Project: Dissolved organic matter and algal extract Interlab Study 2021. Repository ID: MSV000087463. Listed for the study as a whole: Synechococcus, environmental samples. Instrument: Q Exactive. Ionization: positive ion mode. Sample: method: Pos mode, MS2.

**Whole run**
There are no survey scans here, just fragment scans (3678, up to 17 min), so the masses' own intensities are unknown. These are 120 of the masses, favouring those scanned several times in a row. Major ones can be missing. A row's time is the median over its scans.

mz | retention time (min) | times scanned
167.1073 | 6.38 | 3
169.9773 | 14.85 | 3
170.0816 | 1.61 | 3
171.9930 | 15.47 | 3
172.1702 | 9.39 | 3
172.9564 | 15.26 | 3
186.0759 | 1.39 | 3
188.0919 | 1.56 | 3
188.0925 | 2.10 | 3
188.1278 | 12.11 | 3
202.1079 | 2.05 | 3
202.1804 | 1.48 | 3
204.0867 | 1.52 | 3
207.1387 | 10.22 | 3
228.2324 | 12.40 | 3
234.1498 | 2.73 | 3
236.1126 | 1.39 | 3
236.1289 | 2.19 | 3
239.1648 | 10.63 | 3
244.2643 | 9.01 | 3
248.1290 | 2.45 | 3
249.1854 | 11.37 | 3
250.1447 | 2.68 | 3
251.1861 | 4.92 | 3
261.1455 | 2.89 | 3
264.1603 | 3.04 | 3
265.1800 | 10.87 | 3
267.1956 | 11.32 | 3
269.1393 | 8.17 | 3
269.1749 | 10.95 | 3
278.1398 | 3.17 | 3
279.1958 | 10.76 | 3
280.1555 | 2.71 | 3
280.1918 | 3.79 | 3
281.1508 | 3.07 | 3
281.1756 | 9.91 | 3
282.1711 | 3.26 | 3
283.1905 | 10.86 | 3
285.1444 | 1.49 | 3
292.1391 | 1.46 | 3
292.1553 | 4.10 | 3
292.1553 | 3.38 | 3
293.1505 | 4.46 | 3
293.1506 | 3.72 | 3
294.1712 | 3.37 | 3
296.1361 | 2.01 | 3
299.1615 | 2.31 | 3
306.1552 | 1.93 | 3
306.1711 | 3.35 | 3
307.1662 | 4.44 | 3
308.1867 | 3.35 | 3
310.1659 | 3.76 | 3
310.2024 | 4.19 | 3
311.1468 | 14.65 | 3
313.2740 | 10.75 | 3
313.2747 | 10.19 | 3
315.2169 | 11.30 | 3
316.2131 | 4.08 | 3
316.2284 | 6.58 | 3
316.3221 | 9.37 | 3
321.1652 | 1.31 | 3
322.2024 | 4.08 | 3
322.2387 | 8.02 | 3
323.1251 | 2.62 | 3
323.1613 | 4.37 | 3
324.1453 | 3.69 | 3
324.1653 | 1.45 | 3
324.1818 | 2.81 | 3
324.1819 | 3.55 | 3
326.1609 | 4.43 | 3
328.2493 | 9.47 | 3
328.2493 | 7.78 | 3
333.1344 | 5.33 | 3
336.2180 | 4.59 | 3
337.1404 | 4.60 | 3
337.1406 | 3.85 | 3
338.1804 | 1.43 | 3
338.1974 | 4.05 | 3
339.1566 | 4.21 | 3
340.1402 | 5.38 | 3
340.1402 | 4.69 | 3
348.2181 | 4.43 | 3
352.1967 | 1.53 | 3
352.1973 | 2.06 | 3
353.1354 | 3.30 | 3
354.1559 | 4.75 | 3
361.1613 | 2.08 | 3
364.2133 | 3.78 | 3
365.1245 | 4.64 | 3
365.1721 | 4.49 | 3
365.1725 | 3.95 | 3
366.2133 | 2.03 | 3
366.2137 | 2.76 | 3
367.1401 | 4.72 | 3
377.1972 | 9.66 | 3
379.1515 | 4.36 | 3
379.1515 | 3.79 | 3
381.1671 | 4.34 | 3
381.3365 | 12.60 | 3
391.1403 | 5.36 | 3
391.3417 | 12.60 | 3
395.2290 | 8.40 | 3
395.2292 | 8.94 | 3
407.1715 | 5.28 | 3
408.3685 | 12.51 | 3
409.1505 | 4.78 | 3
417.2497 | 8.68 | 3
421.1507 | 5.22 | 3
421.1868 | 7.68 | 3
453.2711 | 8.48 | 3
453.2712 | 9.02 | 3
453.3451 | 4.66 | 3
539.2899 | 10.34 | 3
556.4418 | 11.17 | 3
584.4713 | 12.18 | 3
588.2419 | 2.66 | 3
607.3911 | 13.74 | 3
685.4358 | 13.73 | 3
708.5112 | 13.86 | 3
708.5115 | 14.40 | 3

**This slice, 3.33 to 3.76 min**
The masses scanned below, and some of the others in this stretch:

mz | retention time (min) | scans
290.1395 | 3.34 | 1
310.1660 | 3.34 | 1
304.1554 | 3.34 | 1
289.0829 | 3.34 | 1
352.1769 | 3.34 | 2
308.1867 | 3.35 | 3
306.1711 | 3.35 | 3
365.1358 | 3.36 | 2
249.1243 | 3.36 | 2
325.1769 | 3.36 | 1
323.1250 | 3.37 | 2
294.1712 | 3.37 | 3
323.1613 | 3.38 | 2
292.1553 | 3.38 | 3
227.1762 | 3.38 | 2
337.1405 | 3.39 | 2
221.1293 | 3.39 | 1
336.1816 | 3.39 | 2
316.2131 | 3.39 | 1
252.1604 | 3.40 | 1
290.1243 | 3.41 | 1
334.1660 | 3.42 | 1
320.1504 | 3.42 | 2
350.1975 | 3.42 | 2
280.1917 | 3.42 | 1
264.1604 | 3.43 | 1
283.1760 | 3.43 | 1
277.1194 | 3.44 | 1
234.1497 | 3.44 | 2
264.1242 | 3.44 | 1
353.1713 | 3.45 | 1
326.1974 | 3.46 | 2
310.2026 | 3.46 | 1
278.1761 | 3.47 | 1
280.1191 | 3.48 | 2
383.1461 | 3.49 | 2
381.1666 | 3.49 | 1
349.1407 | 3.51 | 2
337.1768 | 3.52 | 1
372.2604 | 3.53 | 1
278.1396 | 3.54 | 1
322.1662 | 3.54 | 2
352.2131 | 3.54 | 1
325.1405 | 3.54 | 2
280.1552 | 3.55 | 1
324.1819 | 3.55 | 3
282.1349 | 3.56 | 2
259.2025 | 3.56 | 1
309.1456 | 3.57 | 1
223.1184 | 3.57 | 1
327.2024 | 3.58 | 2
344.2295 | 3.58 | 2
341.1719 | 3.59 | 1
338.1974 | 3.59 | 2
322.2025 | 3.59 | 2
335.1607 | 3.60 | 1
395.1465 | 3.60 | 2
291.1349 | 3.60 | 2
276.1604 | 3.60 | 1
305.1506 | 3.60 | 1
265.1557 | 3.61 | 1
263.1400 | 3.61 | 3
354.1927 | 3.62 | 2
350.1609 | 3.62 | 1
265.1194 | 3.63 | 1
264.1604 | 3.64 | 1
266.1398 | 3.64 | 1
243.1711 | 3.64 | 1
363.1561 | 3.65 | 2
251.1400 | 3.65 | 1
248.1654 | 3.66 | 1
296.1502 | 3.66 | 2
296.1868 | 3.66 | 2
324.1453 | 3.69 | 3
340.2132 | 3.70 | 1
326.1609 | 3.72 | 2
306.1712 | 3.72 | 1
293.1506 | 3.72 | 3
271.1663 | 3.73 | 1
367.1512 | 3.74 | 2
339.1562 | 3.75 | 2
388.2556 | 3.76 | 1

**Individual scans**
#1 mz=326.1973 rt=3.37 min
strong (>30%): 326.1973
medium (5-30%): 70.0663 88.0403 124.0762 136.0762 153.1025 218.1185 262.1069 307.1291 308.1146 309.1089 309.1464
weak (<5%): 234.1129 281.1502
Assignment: Ion formula probably C17H28NO5+. This scan alone may not settle the call.
Peaks: 326.1973 = C17H28NO5+ precursor; 136.0762 = C8H10NO+; 124.0762 = C7H10NO+; 88.0403 = C3H6NO2+; 70.0663 = C4H8N+

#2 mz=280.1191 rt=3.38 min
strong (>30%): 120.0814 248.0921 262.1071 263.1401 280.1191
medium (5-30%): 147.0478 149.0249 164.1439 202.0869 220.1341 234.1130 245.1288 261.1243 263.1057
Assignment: Ion C14H18NO5+, likely [M+H]+ of C14H17NO5; structure open.
Peaks: 280.1191 = C14H18NO5+ precursor; 262.1071 = C14H16NO4+ (H2O lost); 248.0921 = C13H14NO4+ (CH4O lost); 234.1130 = C13H16NO3+ (CH2O2 lost); 202.0869 = C12H12NO2+ (C2H6O3 lost); 164.1439 = C11H18N+; 149.0249 = C8H5O3+; 120.0814 = C8H10N+

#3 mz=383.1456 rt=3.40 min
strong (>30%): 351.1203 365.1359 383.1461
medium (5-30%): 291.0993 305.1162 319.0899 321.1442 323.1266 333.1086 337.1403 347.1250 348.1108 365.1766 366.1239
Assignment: Ion formula probably C17H23N2O8+. This scan alone may not settle the call.
Peaks: 383.1461 = C17H23N2O8+ precursor; 365.1359 = C17H21N2O7+ (H2O lost); 351.1203 = C16H19N2O7+ (CH4O lost); 348.1108 = C17H18NO7+ (H2O + NH3 lost); 347.1250 = C17H19N2O6+ (2 H2O lost); 337.1403 = C16H21N2O6+ (CH2O2 lost); 333.1086 = C16H17N2O6+; 323.1266 = C15H19N2O6+ (C2H4O2 lost); 321.1442 = C16H21N2O5+ (CH2O3 lost); 305.1162 = C15H17N2O5+ (C2H6O3 lost); 291.0993 = C14H15N2O5+ (C3H8O3 lost)

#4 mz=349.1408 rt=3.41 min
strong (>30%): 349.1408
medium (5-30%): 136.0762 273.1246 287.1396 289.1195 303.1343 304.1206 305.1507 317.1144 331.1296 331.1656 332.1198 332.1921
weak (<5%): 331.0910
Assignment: Ion formula probably C17H21N2O6+.
Peaks: 349.1408 = C17H21N2O6+ precursor; 331.1296 = C17H19N2O5+ (H2O lost); 317.1144 = C16H17N2O5+ (CH4O lost); 305.1507 = C16H21N2O4+ (CO2 lost); 304.1206 = C16H18NO5+ (CH3NO lost); 303.1343 = C16H19N2O4+ (CH2O2 lost); 289.1195 = C15H17N2O4+ (C2H4O2 lost); 287.1396 = C16H19N2O3+ (CH2O3 lost); 273.1246 = C15H17N2O3+ (C2H4O3 lost); 136.0762 = C8H10NO+

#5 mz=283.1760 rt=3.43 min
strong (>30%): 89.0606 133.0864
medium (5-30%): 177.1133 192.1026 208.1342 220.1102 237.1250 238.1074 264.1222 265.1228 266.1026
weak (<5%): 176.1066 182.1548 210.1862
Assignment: Small ions: 89.0606 C4H9O2+. Possible markers: 89.0606 (polyethylene glycol unit). Tentative formulas, best first: C12H27O7+, score 0.25.

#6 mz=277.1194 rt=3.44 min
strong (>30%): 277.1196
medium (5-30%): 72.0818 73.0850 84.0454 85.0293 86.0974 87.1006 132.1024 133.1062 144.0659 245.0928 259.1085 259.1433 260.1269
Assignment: Composition C14H17N2O4+; not identified further.
Peaks: 277.1196 = C14H17N2O4+ precursor; 259.1085 = C14H15N2O3+ (H2O lost); 245.0928 = C13H13N2O3+ (CH4O lost); 144.0659 = C6H10NO3+; 86.0974 = C5H12N+; 85.0293 = C4H5O2+; 84.0454 = C4H6NO+; 72.0818 = C4H10N+

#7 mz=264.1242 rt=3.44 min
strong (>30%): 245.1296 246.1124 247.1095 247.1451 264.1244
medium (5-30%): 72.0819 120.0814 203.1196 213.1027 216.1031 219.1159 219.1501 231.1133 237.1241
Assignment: Ion C14H18NO4+, likely [M+H]+ of C14H17NO4; structure open.

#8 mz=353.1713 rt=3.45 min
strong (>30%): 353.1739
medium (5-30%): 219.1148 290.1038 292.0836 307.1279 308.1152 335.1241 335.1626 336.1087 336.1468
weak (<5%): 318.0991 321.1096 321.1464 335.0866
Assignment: Composition C17H25N2O6+; not identified further. This ion alone may not settle the call.
Peaks: 353.1739 = C17H25N2O6+ precursor; 336.1468 = C17H22NO6+ (NH3 lost); 335.1626 = C17H23N2O5+ (H2O lost); 321.1464 = C16H21N2O5+ (CH4O lost); 308.1152 = C15H18NO6+ (C2H7N lost); 290.1038 = C15H16NO5+; 219.1148 = C12H15N2O2+

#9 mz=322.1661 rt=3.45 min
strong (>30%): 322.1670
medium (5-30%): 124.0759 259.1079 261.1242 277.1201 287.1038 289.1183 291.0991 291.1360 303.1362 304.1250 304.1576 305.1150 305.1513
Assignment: Unassigned.

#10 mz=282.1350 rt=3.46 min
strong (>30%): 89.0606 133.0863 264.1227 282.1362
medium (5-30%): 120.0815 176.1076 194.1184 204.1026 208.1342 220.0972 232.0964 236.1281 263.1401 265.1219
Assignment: Ion C14H20NO5+, likely [M+H]+ of C14H19NO5; structure open.
Peaks: 282.1362 = C14H20NO5+ precursor; 264.1227 = C14H18NO4+ (H2O lost); 236.1281 = C13H18NO3+ (CH2O2 lost); 232.0964 = C13H14NO3+; 220.0972 = C12H14NO3+ (C2H6O2 lost); 208.1342 = C12H18NO2+ (C2H2O3 lost); 204.1026 = C12H14NO2+ (C2H6O3 lost); 194.1184 = C11H16NO2+ (C3H4O3 lost); 176.1076 = C11H14NO+; 120.0815 = C8H10N+; 89.0606 = C4H9O2+

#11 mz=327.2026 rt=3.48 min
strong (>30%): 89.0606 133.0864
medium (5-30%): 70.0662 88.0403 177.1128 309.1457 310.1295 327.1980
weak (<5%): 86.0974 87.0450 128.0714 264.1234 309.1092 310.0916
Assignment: Likely heptaethylene glycol, OCCOCCOCCOCCOCCOCCOCCO (C14H30O8, [M+H]+). Class: Organooxygen compounds.
Peaks: 177.1128 = C8H17O4+ from *CCOCCOCCOCCO; 89.0606 = C4H9O2+ from *CCOCCO; 87.0450 = C4H7O2+
Structure candidates for C14H30O8 [M+H]+, most likely first: heptaethylene glycol, OCCOCCOCCOCCOCCOCCOCCO: 0.82; none of these: 0.18

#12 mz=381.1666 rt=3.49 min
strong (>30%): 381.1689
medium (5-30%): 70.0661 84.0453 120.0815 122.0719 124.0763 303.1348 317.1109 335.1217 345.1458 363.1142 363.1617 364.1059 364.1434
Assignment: Losses from the precursor: 2 H2O to 345.1458. Small ions: 120.0815 C8H10N+, 84.0453 C4H6NO+, 70.0661 C4H8N+. Possible markers: 120.0815 (phenylalanine immonium), 84.0453 (glutamate or glutamine fragment), 70.0661 (proline immonium).

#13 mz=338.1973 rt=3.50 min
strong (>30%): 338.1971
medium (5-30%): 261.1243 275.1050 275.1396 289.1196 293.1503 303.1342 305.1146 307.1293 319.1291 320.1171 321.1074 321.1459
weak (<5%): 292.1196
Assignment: Composition C18H28NO5+; not identified further. This scan alone may not settle the call.

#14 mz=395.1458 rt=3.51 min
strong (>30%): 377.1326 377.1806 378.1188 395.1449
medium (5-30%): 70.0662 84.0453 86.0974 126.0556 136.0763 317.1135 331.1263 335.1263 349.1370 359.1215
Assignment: Ion formula probably C18H23N2O8+.
Peaks: 395.1449 = C18H23N2O8+ precursor; 378.1188 = C18H20NO8+ (NH3 lost); 335.1263 = C16H19N2O6+ (C2H4O2 lost); 331.1263 = C14H21NO8+•; 317.1135 = C16H17N2O5+ (C2H6O3 lost); 136.0763 = C8H10NO+; 126.0556 = C6H8NO2+; 86.0974 = C5H12N+; 84.0453 = C4H6NO+; 70.0662 = C4H8N+

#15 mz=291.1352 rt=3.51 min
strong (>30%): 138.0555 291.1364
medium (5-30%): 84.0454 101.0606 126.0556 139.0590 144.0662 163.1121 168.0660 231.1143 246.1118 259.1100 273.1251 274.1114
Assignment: Composition C15H19N2O4+; not identified further.
Peaks: 291.1364 = C15H19N2O4+ precursor; 273.1251 = C15H17N2O3+ (H2O lost); 259.1100 = C14H15N2O3+ (CH4O lost); 231.1143 = C13H15N2O2+ (C2H4O2 lost); 168.0660 = C8H10NO3+; 163.1121 = C11H15O+; 144.0662 = C6H10NO3+; 138.0555 = C7H8NO2+; 126.0556 = C6H8NO2+; 101.0606 = C5H9O2+; 84.0454 = C4H6NO+

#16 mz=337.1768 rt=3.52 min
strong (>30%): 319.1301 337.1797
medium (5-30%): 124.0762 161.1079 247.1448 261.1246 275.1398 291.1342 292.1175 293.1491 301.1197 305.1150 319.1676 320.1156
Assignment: Composition C17H25N2O5+; not identified further. This ion alone may not settle the call.
Peaks: 337.1797 = C17H25N2O5+ precursor; 319.1676 = C17H23N2O4+ (H2O lost); 293.1491 = C15H21N2O4+ (C2H4O lost); 292.1175 = C15H18NO5+ (C2H7N lost); 291.1342 = C15H19N2O4+ (C2H6O lost); 275.1398 = C15H19N2O3+ (C2H6O2 lost); 261.1246 = C14H17N2O3+ (C3H8O2 lost); 247.1448 = C14H19N2O2+ (C3H6O3 lost); 161.1079 = C10H13N2+; 124.0762 = C7H10NO+

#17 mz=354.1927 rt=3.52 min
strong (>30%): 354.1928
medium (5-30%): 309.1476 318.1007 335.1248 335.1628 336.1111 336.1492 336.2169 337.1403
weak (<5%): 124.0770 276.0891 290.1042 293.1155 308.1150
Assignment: Small ions: 124.0770 C7H10NO+.

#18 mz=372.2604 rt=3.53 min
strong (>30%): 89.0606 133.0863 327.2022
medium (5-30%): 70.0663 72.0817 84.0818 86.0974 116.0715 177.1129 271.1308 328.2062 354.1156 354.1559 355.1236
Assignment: Ion C16H38NO8+, likely [M+NH4]+ of C16H34O8; structure open. Class: Organooxygen compounds. This scan alone may not settle the call.
Peaks: 327.2022 = C14H31O8+ (C2H7N lost); 177.1129 = C8H17O4+; 89.0606 = C4H9O2+

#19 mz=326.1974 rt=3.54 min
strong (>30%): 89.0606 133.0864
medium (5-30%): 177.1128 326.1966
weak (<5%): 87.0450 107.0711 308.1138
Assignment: Ion formula probably C17H28NO5+.

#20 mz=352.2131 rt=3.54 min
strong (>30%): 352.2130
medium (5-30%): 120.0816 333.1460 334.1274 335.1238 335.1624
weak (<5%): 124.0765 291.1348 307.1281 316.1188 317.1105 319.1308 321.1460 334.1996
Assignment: Ion formula probably C19H30NO5+. This ion alone may not settle the call.

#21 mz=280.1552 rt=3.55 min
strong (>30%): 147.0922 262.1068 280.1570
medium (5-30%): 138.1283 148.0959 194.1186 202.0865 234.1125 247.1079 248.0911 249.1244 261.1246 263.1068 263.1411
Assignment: Ion formula probably C15H22NO4+.

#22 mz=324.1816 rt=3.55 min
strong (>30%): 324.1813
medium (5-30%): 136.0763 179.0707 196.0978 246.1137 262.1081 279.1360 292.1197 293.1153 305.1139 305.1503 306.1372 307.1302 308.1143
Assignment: Not annotated.

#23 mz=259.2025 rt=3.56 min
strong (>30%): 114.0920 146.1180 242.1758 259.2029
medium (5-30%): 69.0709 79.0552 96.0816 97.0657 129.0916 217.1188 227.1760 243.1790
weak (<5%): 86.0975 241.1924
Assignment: Ion C13H27N2O3+, likely [M+H]+ of C13H26N2O3; structure open. Class: Fatty Acyls.
Peaks: 259.2029 = C13H27N2O3+ precursor; 242.1758 = C13H24NO3+ (NH3 lost); 241.1924 = C13H25N2O2+ (H2O lost); 227.1760 = C12H23N2O2+ (CH4O lost); 146.1180 = C7H16NO2+; 129.0916 = C7H13O2+; 114.0920 = C6H12NO+; 97.0657 = C6H9O+; 96.0816 = C6H10N+; 86.0975 = C5H12N+; 79.0552 = C6H7+; 69.0709 = C5H9+
Structure candidates for C13H26N2O3 [M+H]+, most likely first: methyl 6-(6-aminohexanoylamino)hexanoate, COC(=O)CCCCCNC(=O)CCCCCN (in silico): 0.14; none of these: 0.86

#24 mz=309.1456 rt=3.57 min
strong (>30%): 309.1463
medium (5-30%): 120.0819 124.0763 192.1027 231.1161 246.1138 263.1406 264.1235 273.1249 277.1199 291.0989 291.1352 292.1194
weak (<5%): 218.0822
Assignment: Composition C15H21N2O5+; not identified further.
Peaks: 309.1463 = C15H21N2O5+ precursor; 292.1194 = C15H18NO5+ (NH3 lost); 291.1352 = C15H19N2O4+ (H2O lost); 277.1199 = C14H17N2O4+ (CH4O lost); 273.1249 = C15H17N2O3+ (2 H2O lost); 264.1235 = C14H18NO4+ (CH3NO lost); 263.1406 = C14H19N2O3+ (CH2O2 lost); 246.1138 = C14H16NO3+ (CH5NO2 lost); 218.0822 = C12H12NO3+ (C3H9NO2 lost); 192.1027 = C11H14NO2+; 124.0763 = C7H10NO+; 120.0819 = C8H10N+

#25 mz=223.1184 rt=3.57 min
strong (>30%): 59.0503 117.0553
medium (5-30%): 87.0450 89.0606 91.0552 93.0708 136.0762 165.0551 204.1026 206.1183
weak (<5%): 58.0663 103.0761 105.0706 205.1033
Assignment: Ion C9H19O6+, likely [M+H]+ of C9H18O6; structure open.
Peaks: 117.0553 = C5H9O3+; 105.0706 = C8H9+; 103.0761 = C5H11O2+; 93.0708 = C7H9+; 91.0552 = C7H7+; 89.0606 = C4H9O2+; 87.0450 = C4H7O2+; 59.0503 = C3H7O+

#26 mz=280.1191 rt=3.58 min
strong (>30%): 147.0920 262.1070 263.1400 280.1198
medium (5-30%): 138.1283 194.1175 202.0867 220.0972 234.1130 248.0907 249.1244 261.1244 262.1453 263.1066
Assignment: Ion C14H18NO5+, likely [M+H]+ of C14H17NO5; structure open.

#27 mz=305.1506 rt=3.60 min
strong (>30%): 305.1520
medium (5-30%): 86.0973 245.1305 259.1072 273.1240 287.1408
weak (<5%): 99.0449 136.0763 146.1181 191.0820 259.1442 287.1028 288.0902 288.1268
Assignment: Composition C16H21N2O4+; not identified further.
Peaks: 305.1520 = C16H21N2O4+ precursor; 287.1408 = C16H19N2O3+ (H2O lost); 273.1240 = C15H17N2O3+ (CH4O lost); 259.1442 = C15H19N2O2+ (CH2O2 lost); 259.1072 = C14H15N2O3+ (C2H6O lost); 245.1305 = C14H17N2O2+ (C2H4O2 lost); 191.0820 = C10H11N2O2+; 146.1181 = C7H16NO2+; 136.0763 = C8H10NO+; 99.0449 = C5H7O2+; 86.0973 = C5H12N+

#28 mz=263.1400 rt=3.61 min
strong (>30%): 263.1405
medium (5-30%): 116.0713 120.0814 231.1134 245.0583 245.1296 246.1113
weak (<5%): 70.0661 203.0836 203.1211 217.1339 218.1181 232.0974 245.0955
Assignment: Composition C14H19N2O3+; not identified further.
Peaks: 263.1405 = C14H19N2O3+ precursor; 245.1296 = C14H17N2O2+ (H2O lost); 232.0974 = C13H14NO3+ (CH5N lost); 231.1134 = C13H15N2O2+ (CH4O lost); 218.1181 = C13H16NO2+ (CH3NO lost); 217.1339 = C13H17N2O+ (CH2O2 lost); 203.0836 = C11H11N2O2+ (C3H8O lost); 120.0814 = C8H10N+; 116.0713 = C5H10NO2+; 70.0661 = C4H8N+

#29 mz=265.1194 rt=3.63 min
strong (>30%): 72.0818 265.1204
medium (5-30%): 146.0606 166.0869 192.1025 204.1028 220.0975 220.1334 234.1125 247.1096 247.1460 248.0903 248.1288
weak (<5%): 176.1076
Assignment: Composition C13H17N2O4+; not identified further.
Peaks: 265.1204 = C13H17N2O4+ precursor; 247.1096 = C13H15N2O3+ (H2O lost); 220.0975 = C12H14NO3+ (CH3NO lost); 204.1028 = C12H14NO2+ (CH3NO2 lost); 192.1025 = C11H14NO2+ (C2H3NO2 lost); 176.1076 = C11H14NO+ (C2H3NO3 lost); 166.0869 = C9H12NO2+ (C4H5NO2 lost); 146.0606 = C9H8NO+; 72.0818 = C4H10N+

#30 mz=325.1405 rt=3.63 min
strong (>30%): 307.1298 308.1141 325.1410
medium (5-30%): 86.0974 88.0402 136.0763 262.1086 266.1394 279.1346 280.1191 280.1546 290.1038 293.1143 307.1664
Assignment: Composition C15H21N2O6+; not identified further.
Peaks: 325.1410 = C15H21N2O6+ precursor; 308.1141 = C15H18NO6+ (NH3 lost); 307.1298 = C15H19N2O5+ (H2O lost); 293.1143 = C14H17N2O5+ (CH4O lost); 290.1038 = C15H16NO5+ (H2O + NH3 lost); 280.1191 = C14H18NO5+ (CH3NO lost); 279.1346 = C14H19N2O4+ (CH2O2 lost); 266.1394 = C14H20NO4+ (CHNO2 lost); 262.1086 = C14H16NO4+ (CH5NO2 lost); 136.0763 = C8H10NO+; 88.0402 = C3H6NO2+; 86.0974 = C5H12N+

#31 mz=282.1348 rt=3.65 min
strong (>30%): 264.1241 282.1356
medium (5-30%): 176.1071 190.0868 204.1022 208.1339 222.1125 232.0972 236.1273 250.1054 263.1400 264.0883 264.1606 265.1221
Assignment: Ion C14H20NO5+, likely [M+H]+ of C14H19NO5; structure open.
Peaks: 282.1356 = C14H20NO5+ precursor; 264.1241 = C14H18NO4+ (H2O lost); 232.0972 = C13H14NO3+; 222.1125 = C12H16NO3+ (C2H4O2 lost); 208.1339 = C12H18NO2+ (C2H2O3 lost); 204.1022 = C12H14NO2+ (C2H6O3 lost); 190.0868 = C11H12NO2+ (C3H8O3 lost); 176.1071 = C11H14NO+

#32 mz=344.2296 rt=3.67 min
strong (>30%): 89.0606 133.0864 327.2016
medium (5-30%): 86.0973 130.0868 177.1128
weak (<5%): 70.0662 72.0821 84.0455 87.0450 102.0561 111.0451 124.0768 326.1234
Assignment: Comes out with scan 11, and together they fit one molecule, C14H30O8, as [M+H]+ there and [M+NH4]+ here. [M+NH4]+ of C14H30O8: heptaethylene glycol, OCCOCCOCCOCCOCCOCCOCCO. Class: Organooxygen compounds.
Peaks: 327.2016 = C14H31O8+ (NH3 lost); 177.1128 = C8H17O4+ from *CCOCCOCCOCCO; 89.0606 = C4H9O2+ from *CCOCCO
Structure candidates for C14H30O8 [M+NH4]+, most likely first: heptaethylene glycol, OCCOCCOCCOCCOCCOCCOCCO: 0.92; none of these: 0.08

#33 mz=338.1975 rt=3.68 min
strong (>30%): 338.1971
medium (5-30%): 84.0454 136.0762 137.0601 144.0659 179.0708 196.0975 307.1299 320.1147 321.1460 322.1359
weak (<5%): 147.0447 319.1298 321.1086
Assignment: Ion C18H28NO5+, likely [M+H]+ of C18H27NO5; structure open.
Peaks: 338.1971 = C18H28NO5+ precursor; 196.0975 = C10H14NO3+; 179.0708 = C10H11O3+; 147.0447 = C9H7O2+; 144.0659 = C6H10NO3+; 137.0601 = C8H9O2+; 136.0762 = C8H10NO+; 84.0454 = C4H6NO+

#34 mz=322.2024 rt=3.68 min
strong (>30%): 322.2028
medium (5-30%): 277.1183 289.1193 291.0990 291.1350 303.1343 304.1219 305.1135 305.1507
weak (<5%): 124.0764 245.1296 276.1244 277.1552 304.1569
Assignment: Ion formula probably C18H28NO4+.

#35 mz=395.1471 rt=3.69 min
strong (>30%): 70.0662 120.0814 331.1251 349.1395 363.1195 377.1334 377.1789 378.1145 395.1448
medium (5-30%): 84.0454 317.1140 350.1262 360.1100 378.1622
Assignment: Ion formula probably C19H19N6O4+. This scan alone may not settle the call.
Peaks: 395.1448 = C19H19N6O4+ precursor; 363.1195 = C18H15N6O3+ (CH4O lost); 360.1100 = C19H14N5O3+ (H2O + NH3 lost); 350.1262 = C18H16N5O3+ (CH3NO lost); 120.0814 = C8H10N+; 84.0454 = C4H6NO+; 70.0662 = C4H8N+

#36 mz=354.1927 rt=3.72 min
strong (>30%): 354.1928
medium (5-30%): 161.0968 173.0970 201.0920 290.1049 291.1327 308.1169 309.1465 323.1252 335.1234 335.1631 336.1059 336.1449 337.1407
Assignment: Ion formula probably C18H28NO6+. The call may need more than this one scan.

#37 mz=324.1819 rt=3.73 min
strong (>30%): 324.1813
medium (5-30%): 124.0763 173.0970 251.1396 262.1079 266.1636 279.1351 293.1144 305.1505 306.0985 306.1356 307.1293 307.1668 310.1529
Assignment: No confident match or formula.

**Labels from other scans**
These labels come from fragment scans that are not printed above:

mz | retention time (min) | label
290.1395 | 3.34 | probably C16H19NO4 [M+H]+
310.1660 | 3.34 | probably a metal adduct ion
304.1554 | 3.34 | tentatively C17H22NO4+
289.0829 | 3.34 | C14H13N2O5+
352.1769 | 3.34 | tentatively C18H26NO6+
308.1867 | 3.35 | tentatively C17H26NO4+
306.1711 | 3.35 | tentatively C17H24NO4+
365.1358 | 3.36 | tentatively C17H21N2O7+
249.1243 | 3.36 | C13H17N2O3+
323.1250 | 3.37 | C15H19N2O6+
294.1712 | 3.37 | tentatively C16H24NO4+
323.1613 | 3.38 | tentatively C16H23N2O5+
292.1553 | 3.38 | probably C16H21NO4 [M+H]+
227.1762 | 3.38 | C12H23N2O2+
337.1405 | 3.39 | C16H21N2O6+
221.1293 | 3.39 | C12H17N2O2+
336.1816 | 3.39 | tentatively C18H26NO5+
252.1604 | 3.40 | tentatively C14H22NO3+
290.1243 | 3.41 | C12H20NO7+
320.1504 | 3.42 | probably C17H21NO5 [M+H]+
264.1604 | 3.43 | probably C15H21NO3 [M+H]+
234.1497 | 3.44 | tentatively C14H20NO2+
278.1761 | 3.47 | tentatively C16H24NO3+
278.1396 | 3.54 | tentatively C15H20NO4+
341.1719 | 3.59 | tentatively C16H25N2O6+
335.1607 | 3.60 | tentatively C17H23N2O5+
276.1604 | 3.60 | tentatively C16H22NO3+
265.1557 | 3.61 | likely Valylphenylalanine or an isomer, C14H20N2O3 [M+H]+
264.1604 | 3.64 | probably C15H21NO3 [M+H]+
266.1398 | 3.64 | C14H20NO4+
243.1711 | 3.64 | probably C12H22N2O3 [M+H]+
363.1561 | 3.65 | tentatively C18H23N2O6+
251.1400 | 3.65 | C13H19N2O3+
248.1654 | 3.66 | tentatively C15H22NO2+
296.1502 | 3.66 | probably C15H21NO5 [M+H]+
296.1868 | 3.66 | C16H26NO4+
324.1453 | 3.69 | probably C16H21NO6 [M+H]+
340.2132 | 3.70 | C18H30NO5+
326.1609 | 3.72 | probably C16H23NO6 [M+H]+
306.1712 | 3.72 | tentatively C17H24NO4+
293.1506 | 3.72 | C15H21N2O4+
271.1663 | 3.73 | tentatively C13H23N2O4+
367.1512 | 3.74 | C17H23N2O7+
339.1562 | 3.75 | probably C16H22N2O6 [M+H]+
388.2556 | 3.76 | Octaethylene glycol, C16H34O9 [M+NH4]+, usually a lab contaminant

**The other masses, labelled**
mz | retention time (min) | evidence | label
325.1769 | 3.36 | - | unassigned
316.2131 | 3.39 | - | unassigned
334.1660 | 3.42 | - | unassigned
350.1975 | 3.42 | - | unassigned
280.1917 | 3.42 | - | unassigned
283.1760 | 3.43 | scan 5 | unassigned
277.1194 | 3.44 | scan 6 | C14H17N2O4+
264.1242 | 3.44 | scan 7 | probably C14H17NO4 [M+H]+
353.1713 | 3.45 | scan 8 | probably C17H25N2O6+
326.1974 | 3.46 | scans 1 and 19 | tentatively C17H28NO5+
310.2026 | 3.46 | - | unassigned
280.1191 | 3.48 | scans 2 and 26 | probably C14H17NO5 [M+H]+
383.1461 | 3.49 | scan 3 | tentatively C17H23N2O8+
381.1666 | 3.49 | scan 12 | unassigned
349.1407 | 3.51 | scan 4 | tentatively C17H21N2O6+
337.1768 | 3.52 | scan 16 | probably C17H25N2O5+
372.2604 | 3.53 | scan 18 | probably C16H34O8 [M+NH4]+, in a PEG-type series, so probably a contaminant
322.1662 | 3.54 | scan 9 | unassigned
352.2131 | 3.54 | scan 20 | tentatively C19H30NO5+
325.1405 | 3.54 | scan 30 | C15H21N2O6+
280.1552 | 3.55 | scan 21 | tentatively C15H22NO4+
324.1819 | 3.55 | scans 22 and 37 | unassigned
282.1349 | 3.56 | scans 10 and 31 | probably C14H19NO5 [M+H]+
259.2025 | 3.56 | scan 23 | probably C13H26N2O3 [M+H]+
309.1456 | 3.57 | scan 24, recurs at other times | C15H21N2O5+ (perhaps background, or a peak's tail)
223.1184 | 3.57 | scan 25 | probably C9H18O6 [M+H]+
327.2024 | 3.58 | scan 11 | likely heptaethylene glycol, C14H30O8 [M+H]+, usually a lab contaminant
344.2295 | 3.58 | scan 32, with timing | probably [M+NH4]+ of the molecule that gives 327.2024 (likely heptaethylene glycol), usually a lab contaminant
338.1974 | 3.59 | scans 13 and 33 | probably C18H27NO5 [M+H]+
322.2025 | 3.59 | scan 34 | tentatively C18H28NO4+
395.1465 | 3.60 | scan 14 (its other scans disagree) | tentatively C18H23N2O8+
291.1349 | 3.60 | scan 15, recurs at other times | C15H19N2O4+ (perhaps background, or a peak's tail)
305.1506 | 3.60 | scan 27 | C16H21N2O4+
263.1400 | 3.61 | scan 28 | C14H19N2O3+
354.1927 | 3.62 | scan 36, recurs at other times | tentatively C18H28NO6+ (perhaps background, or a peak's tail)
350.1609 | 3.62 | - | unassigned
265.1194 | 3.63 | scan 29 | C13H17N2O4+

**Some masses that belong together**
- At 3.58 min, 2 masses probably come from one molecule, likely heptaethylene glycol (C14H30O8), usually a lab contaminant: 327.2024 [M+H]+ and 344.2295 [M+NH4]+.